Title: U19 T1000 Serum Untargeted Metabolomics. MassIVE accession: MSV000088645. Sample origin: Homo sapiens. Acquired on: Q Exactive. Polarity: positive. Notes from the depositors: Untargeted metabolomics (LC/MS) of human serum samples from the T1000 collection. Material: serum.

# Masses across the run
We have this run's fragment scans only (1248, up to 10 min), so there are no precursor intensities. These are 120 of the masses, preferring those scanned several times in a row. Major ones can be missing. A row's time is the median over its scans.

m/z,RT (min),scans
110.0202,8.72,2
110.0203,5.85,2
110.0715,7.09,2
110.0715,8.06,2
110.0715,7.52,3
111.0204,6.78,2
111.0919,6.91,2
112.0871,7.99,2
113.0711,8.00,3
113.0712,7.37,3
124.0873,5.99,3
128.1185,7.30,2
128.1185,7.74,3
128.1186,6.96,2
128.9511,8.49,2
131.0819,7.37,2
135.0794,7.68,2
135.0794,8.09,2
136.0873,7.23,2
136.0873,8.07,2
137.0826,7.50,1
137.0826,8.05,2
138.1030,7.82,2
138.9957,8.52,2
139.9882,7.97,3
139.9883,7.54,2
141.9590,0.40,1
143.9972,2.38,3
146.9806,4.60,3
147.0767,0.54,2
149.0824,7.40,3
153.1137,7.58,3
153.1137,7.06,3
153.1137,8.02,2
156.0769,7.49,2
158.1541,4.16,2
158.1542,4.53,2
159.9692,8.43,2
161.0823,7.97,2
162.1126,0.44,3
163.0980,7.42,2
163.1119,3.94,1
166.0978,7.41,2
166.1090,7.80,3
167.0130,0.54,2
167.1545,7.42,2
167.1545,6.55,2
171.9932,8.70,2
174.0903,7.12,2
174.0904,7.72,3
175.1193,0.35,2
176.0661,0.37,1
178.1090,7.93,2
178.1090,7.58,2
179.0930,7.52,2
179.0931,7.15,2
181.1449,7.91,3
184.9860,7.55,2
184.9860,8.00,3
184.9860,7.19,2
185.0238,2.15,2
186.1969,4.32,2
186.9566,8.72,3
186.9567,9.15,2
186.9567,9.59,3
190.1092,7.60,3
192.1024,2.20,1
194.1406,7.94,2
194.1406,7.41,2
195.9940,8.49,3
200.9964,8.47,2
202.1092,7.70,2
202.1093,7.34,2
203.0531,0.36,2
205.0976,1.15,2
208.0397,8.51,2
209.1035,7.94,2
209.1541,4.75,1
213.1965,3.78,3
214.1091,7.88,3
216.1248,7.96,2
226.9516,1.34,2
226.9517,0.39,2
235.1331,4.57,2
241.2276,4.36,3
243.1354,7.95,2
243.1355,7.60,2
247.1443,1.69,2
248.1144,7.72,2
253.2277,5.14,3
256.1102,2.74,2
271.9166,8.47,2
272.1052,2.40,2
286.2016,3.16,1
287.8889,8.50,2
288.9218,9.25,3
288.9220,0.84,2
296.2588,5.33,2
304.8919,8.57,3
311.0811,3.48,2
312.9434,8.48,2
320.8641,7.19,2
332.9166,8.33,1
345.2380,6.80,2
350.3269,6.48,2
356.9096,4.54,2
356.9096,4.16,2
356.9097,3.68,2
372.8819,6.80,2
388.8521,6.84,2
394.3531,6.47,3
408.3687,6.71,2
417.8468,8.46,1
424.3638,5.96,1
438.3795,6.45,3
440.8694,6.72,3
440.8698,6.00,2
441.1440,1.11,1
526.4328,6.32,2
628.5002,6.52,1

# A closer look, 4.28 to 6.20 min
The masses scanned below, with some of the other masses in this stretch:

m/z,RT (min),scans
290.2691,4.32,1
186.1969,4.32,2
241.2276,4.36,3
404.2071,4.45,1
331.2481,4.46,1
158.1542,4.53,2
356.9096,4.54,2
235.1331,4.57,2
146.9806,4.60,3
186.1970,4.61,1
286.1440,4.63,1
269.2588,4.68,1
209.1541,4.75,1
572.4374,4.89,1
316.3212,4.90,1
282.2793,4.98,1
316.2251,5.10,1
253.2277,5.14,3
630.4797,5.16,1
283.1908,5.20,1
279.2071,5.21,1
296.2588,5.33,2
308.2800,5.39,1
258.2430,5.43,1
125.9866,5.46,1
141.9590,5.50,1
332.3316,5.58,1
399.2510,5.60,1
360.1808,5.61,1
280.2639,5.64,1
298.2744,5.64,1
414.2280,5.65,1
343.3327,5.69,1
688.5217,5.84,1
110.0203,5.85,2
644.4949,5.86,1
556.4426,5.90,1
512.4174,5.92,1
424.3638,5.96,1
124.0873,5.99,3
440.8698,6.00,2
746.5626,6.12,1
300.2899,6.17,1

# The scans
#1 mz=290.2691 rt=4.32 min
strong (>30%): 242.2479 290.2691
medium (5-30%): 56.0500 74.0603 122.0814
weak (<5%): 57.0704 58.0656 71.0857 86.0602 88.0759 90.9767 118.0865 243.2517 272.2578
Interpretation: C16H36NO3+; most likely C16H35NO3 as [M+H]+. No structure assigned. Estimated probability 0.90. Class: Organonitrogen compounds.
Chance of each structure for C16H35NO3 [M+H]+: N,N-bis(2-hydroxyethyl)dodecan-1-amine oxide, CCCCCCCCCCCC[N+]([O-])(CCO)CCO: 0.49 | none of these: 0.51
Annotated peaks: m/z 56.0500 C3H6N+ | m/z 57.0704 C4H9+ | m/z 58.0656 C3H8N+ | m/z 71.0857 C5H11+ | m/z 74.0603 C3H8NO+ | m/z 88.0759 C4H10NO+ | m/z 118.0865 C5H12NO2+ (C11H24O lost) | m/z 122.0814 C4H12NO3+ (C12H24 lost) | m/z 242.2479 C15H32NO+ (CH4O2 lost) | m/z 290.2691 C16H36NO3+ (precursor)

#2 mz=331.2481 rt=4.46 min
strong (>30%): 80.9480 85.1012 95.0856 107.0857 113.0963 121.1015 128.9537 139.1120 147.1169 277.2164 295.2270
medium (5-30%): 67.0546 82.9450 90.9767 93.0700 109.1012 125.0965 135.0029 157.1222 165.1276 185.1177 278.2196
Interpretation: C18H35O5+; most likely C18H34O5 as [M+H]+. No structure assigned. Estimated probability 0.93.
Annotated peaks: m/z 67.0546 C5H7+ | m/z 85.1012 C6H13+ | m/z 93.0700 C7H9+ | m/z 95.0856 C7H11+ | m/z 107.0857 C8H11+ | m/z 109.1012 C8H13+ | m/z 113.0963 C7H13O+ | m/z 121.1015 C9H13+ | m/z 125.0965 C8H13O+ | m/z 139.1120 C9H15O+ (C9H20O4 lost) | m/z 147.1169 C11H15+ | m/z 157.1222 C9H17O2+ (C9H18O3 lost) | m/z 165.1276 C11H17O+ | m/z 185.1177 C10H17O3+ (C8H18O2 lost) | m/z 277.2164 C18H29O2+ (3 H2O lost) | m/z 295.2270 C18H31O3+ (2 H2O lost)

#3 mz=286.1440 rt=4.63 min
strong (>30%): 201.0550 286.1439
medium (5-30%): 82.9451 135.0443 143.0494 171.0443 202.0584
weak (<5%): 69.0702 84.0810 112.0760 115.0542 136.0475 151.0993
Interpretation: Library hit: Piperine; C17H19NO3; [M+H]+; O=C(C=CC=Cc1ccc2c(c1)OCO2)N1CCCCC1. (Alkaloids and derivatives).
Annotated peaks: m/z 69.0702 C5H9+ | m/z 84.0810 C5H10N+ tetrahydropyridinium (piperidine type) | m/z 112.0760 C6H10NO+ (piece *C(=O)N1CCCCC1) | m/z 115.0542 C9H7+ (C8H13NO3 lost) | m/z 135.0443 C8H7O2+ (C9H13NO lost) | m/z 143.0494 C10H7O+ (C7H13NO2 lost) | m/z 171.0443 C11H7O2+ (C6H13NO lost) | m/z 201.0550 C12H9O3+ (piece *C(=O)C=CC=Cc1ccc2c(c1)OCO2) | m/z 286.1439 C17H20NO3+ (precursor)

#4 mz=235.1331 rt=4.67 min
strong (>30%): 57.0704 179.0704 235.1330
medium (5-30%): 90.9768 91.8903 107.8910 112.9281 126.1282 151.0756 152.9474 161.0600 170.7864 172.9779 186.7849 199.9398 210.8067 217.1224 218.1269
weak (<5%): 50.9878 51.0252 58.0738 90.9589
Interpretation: C14H19O3+; most likely C14H18O3 as [M+H]+. No structure assigned. Estimated probability 0.94.
Chance of each structure for C14H18O3 [M+H]+: 7-tert-butyl-5,8-dihydroxy-3,4-dihydro-2H-naphthalen-1-one, CC(C)(C)c1cc(O)c2c(c1O)C(=O)CCC2: 0.09 | 1-(3-acetyl-5-tert-butyl-2-hydroxyphenyl)ethanone, CC(=O)c1cc(C(C)(C)C)cc(C(C)=O)c1O: 0.04 | CC(C)(C)c1cc(C(=O)O)c(O)c2c1CCC2: 0.04 | none of these: 0.83
Annotated peaks: m/z 57.0704 C4H9+ (C10H10O3 lost) | m/z 151.0756 C9H11O2+ (C5H8O lost) | m/z 161.0600 C10H9O2+ (C4H10O lost) | m/z 179.0704 C10H11O3+ (C4H8 lost) | m/z 217.1224 C14H17O2+ (H2O lost) | m/z 235.1330 C14H19O3+ (precursor)

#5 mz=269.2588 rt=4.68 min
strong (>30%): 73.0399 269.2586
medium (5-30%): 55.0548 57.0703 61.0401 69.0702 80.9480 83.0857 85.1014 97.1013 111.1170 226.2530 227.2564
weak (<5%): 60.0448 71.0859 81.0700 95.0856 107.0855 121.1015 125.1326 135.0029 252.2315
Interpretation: C16H33N2O+; most likely C16H32N2O as [M+H]+. No structure assigned. Estimated probability 0.79.
Annotated peaks: m/z 55.0548 C4H7+ | m/z 57.0703 C4H9+ | m/z 60.0448 C2H6NO+ | m/z 69.0702 C5H9+ | m/z 71.0859 C5H11+ (C11H22N2O lost) | m/z 73.0399 C2H5N2O+ (C14H28 lost) | m/z 81.0700 C6H9+ (C10H24N2O lost) | m/z 83.0857 C6H11+ (C10H22N2O lost) | m/z 85.1014 C6H13+ (C10H20N2O lost) | m/z 95.0856 C7H11+ (C9H22N2O lost) | m/z 97.1013 C7H13+ (C9H20N2O lost) | m/z 107.0855 C8H11+ | m/z 111.1170 C8H15+ (C8H18N2O lost) | m/z 121.1015 C9H13+ | m/z 125.1326 C9H17+ (C7H16N2O lost) | m/z 226.2530 C15H32N+ (HNCO lost) | m/z 269.2586 C16H33N2O+ (precursor)

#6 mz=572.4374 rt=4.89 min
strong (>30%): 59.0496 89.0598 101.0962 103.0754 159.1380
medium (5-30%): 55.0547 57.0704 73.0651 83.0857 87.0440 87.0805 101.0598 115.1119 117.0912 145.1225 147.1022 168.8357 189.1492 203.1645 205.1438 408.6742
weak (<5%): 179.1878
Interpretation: C28H62NO10+; most likely C28H58O10 as [M+NH4]+. No structure assigned. Estimated probability 0.96. Class: Organooxygen compounds.
Annotated peaks: m/z 55.0547 C4H7+ | m/z 57.0704 C4H9+ | m/z 59.0496 C3H7O+ | m/z 73.0651 C4H9O+ | m/z 83.0857 C6H11+ | m/z 87.0440 C4H7O2+ | m/z 87.0805 C5H11O+ | m/z 89.0598 C4H9O2+ | m/z 101.0598 C5H9O2+ | m/z 101.0962 C6H13O+ | m/z 103.0754 C5H11O2+ | m/z 115.1119 C7H15O+ | m/z 117.0912 C6H13O2+ | m/z 145.1225 C8H17O2+ | m/z 147.1022 C7H15O3+ | m/z 159.1380 C9H19O2+ | m/z 189.1492 C10H21O3+ | m/z 203.1645 C11H23O3+ | m/z 205.1438 C10H21O4+

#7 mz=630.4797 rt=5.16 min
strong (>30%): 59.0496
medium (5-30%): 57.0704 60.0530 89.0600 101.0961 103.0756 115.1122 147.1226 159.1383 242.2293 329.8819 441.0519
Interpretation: C31H68NO11+; most likely C31H64O11 as [M+NH4]+. No structure assigned. Estimated probability 0.93. Class: Organooxygen compounds.
Annotated peaks: m/z 57.0704 C4H9+ | m/z 59.0496 C3H7O+ | m/z 89.0600 C4H9O2+ | m/z 101.0961 C6H13O+ | m/z 103.0756 C5H11O2+ | m/z 115.1122 C7H15O+ | m/z 159.1383 C9H19O2+

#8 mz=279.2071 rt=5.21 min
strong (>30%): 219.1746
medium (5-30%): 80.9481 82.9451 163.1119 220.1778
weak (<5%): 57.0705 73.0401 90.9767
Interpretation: C16H27N2O2+; most likely C16H26N2O2 as [M+H]+. No structure assigned. Estimated probability 0.99. Class: Benzene and substituted derivatives.
Annotated peaks: m/z 163.1119 C11H15O+ (C5H12N2O lost) | m/z 219.1746 C15H23O+ (CH4N2O lost)

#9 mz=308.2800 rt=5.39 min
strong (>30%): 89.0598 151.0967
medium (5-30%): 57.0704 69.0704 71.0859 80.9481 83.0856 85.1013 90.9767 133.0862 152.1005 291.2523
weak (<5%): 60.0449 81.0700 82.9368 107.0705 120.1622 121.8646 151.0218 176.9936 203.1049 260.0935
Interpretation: C16H38NO4+; most likely C16H34O4 as [M+NH4]+. No structure assigned. Estimated probability 0.97. Class: Organooxygen compounds.
Chance of each structure for C16H34O4 [M+NH4]+: 2-[2-(2-decoxyethoxy)ethoxy]ethanol, CCCCCCCCCCOCCOCCOCCO: 0.49 | 2-[2-[2-(8-methylnonoxy)ethoxy]ethoxy]ethanol, CC(C)CCCCCCCOCCOCCOCCO: 0.14 | 2-[2-[2-(3-methylnonoxy)ethoxy]ethoxy]ethanol, CCCCCCC(C)CCOCCOCCOCCO: 0.06 | 2-[2-[2-(7-methylnonoxy)ethoxy]ethoxy]ethanol, CCC(C)CCCCCCOCCOCCOCCO: 0.04 | none of these: 0.27
Annotated peaks: m/z 57.0704 C4H9+ | m/z 69.0704 C5H9+ | m/z 71.0859 C5H11+ | m/z 81.0700 C6H9+ | m/z 83.0856 C6H11+ | m/z 85.1013 C6H13+ | m/z 151.0967 C6H15O4+ (C10H23N lost)

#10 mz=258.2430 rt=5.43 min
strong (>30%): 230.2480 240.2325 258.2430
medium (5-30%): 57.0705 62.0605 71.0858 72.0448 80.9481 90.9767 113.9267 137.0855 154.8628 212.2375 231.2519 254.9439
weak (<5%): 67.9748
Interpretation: C15H32NO2+; most likely C15H31NO2 as [M+H]+. No structure assigned. Estimated probability 0.91.
Chance of each structure for C15H31NO2 [M+H]+: CCCCCCCCCCCCN(C=O)CCO (in silico): 0.20 | none of these: 0.80
Annotated peaks: m/z 57.0705 C4H9+ | m/z 62.0605 C2H8NO+ (C13H24O lost) | m/z 71.0858 C5H11+ (C10H21NO2 lost) | m/z 72.0448 C3H6NO+ (C12H26O lost) | m/z 212.2375 C14H30N+ (CH2O2 lost) | m/z 230.2480 C14H32NO+ (CO lost) | m/z 240.2325 C15H30NO+ (H2O lost) | m/z 258.2430 C15H32NO2+ (precursor)

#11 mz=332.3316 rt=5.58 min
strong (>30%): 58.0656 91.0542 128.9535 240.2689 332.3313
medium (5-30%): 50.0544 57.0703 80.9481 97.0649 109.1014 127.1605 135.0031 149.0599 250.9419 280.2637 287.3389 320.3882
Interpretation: Benzyl-dimethyl-tetradecylammonium, CCCCCCCCCCCCCC[N+](C)(C)Cc1ccccc1 or a close isomer (C23H42N, [M]+). Estimated probability 0.96. Class: Benzene and substituted derivatives.
Annotated peaks: m/z 57.0703 C4H9+ | m/z 58.0656 C3H8N+ | m/z 91.0542 C7H7+ | m/z 109.1014 C8H13+ | m/z 240.2689 C16H34N+ (C7H8 lost) | m/z 332.3313 C23H42N+ (precursor)

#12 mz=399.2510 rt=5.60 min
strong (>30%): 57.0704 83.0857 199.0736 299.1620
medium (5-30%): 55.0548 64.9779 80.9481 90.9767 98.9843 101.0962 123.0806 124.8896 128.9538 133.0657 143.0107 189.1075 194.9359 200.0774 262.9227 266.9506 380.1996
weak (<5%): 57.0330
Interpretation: [M+H]+ of C18H39O7P: Tri(butoxyethyl)phosphate, CCCCOCCOP(=O)(OCCOCCCC)OCCOCCCC. Estimated probability 0.93. Class: Organic phosphoric acids and derivatives.
Chance of each structure for C18H39O7P [M+H]+: Tri(butoxyethyl)phosphate, CCCCOCCOP(=O)(OCCOCCCC)OCCOCCCC: 0.93 | none of these: 0.07
Annotated peaks: m/z 55.0548 C4H7+ | m/z 57.0330 C3H5O+ | m/z 57.0704 C4H9+ (piece *CCCC) | m/z 83.0857 C6H11+ | m/z 98.9843 H4O4P+ | m/z 101.0962 C6H13O+ (piece *CCOCCCC) | m/z 123.0806 C8H11O+ | m/z 133.0657 C9H9O+ | m/z 143.0107 C2H8O5P+ | m/z 199.0736 C6H16O5P+ | m/z 299.1620 C12H28O6P+ (piece *OP(=O)(OCCOCCCC)OCCOCCCC)

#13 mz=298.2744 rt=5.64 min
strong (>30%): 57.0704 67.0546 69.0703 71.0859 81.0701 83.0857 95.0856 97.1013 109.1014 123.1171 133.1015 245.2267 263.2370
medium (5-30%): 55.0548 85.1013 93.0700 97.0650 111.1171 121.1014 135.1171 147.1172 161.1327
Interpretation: Composition C18H36NO2+; not identified further. Estimated probability 1.00.
Annotated peaks: m/z 55.0548 C4H7+ | m/z 57.0704 C4H9+ | m/z 67.0546 C5H7+ | m/z 69.0703 C5H9+ | m/z 71.0859 C5H11+ | m/z 81.0701 C6H9+ | m/z 83.0857 C6H11+ | m/z 85.1013 C6H13+ | m/z 93.0700 C7H9+ | m/z 95.0856 C7H11+ | m/z 97.0650 C6H9O+ | m/z 97.1013 C7H13+ | m/z 109.1014 C8H13+ (C10H23NO2 lost) | m/z 111.1171 C8H15+ (C10H21NO2 lost) | m/z 121.1014 C9H13+ | m/z 123.1171 C9H15+ (C9H21NO2 lost) | m/z 133.1015 C10H13+ | m/z 135.1171 C10H15+ | m/z 147.1172 C11H15+ | m/z 161.1327 C12H17+ | m/z 245.2267 C18H29+ (2 H2O + NH3 lost) | m/z 263.2370 C18H31O+ (H2O + NH3 lost)

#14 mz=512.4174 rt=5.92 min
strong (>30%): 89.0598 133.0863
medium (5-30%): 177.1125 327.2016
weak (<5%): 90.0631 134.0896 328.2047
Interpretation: C26H58NO8+; most likely C26H54O8 as [M+NH4]+. No structure assigned. Estimated probability 0.96. Class: Organooxygen compounds.
Annotated peaks: m/z 89.0598 C4H9O2+ | m/z 133.0863 C6H13O3+ | m/z 177.1125 C8H17O4+ | m/z 327.2016 C14H31O8+ (C12H27N lost)

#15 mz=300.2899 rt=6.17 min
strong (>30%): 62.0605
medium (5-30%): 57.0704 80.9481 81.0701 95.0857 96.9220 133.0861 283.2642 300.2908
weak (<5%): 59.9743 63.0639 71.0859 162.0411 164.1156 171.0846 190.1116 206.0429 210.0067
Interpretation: [M+H]+ of NAE 16:0, C18H37NO2 (rule-based lipid annotation).
Annotated peaks: m/z 57.0704 C4H9+ | m/z 62.0605 C2H8NO+ | m/z 71.0859 C5H11+ | m/z 81.0701 C6H9+ | m/z 95.0857 C7H11+ | m/z 283.2642 C18H35O2+ (NH3 lost) | m/z 300.2908 C18H38NO2+ (precursor)

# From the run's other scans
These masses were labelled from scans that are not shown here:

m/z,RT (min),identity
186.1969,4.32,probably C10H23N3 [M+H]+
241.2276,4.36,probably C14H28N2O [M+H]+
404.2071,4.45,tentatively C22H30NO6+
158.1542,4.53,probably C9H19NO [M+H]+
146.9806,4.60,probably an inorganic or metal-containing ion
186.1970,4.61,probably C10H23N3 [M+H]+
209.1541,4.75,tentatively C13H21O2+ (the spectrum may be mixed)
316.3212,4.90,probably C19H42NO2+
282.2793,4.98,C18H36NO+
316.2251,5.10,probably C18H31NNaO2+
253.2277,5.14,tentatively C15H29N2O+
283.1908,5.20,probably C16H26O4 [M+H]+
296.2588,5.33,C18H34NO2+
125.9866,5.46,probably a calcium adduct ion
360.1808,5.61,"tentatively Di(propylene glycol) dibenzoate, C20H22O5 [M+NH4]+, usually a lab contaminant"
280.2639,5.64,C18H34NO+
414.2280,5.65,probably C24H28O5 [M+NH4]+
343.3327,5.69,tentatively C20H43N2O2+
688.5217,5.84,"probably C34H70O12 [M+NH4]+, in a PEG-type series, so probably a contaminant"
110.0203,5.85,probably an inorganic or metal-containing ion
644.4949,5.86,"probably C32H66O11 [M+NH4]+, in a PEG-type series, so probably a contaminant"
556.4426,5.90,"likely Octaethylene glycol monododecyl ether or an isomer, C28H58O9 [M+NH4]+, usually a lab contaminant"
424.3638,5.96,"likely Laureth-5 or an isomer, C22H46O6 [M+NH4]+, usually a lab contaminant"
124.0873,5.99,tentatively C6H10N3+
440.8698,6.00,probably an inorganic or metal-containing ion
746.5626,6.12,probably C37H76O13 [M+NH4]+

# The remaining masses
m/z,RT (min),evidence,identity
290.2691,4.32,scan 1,probably C16H35NO3 [M+H]+
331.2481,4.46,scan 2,probably C18H34O5 [M+H]+
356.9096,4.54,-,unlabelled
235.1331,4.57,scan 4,probably C14H18O3 [M+H]+
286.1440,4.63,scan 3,"putatively Piperine, C17H19NO3 [M+H]+"
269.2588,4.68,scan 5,probably C16H32N2O [M+H]+
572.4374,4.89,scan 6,probably C28H58O10 [M+NH4]+
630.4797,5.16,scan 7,probably C31H64O11 [M+NH4]+
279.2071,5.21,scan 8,probably C16H26N2O2 [M+H]+
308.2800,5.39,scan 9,probably C16H34O4 [M+NH4]+
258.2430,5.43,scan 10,probably C15H31NO2 [M+H]+
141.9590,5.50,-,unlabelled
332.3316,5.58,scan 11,"Benzyl-dimethyl-tetradecylammonium or an isomer, C23H42N [M]+, usually a lab contaminant"
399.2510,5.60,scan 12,"Tri(butoxyethyl)phosphate, C18H39O7P [M+H]+, usually a lab contaminant"
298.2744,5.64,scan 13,C18H36NO2+
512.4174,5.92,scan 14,"probably C26H54O8 [M+NH4]+, in a PEG-type series, so probably a contaminant"
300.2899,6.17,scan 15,"NAE 16:0, C18H37NO2 [M+H]+"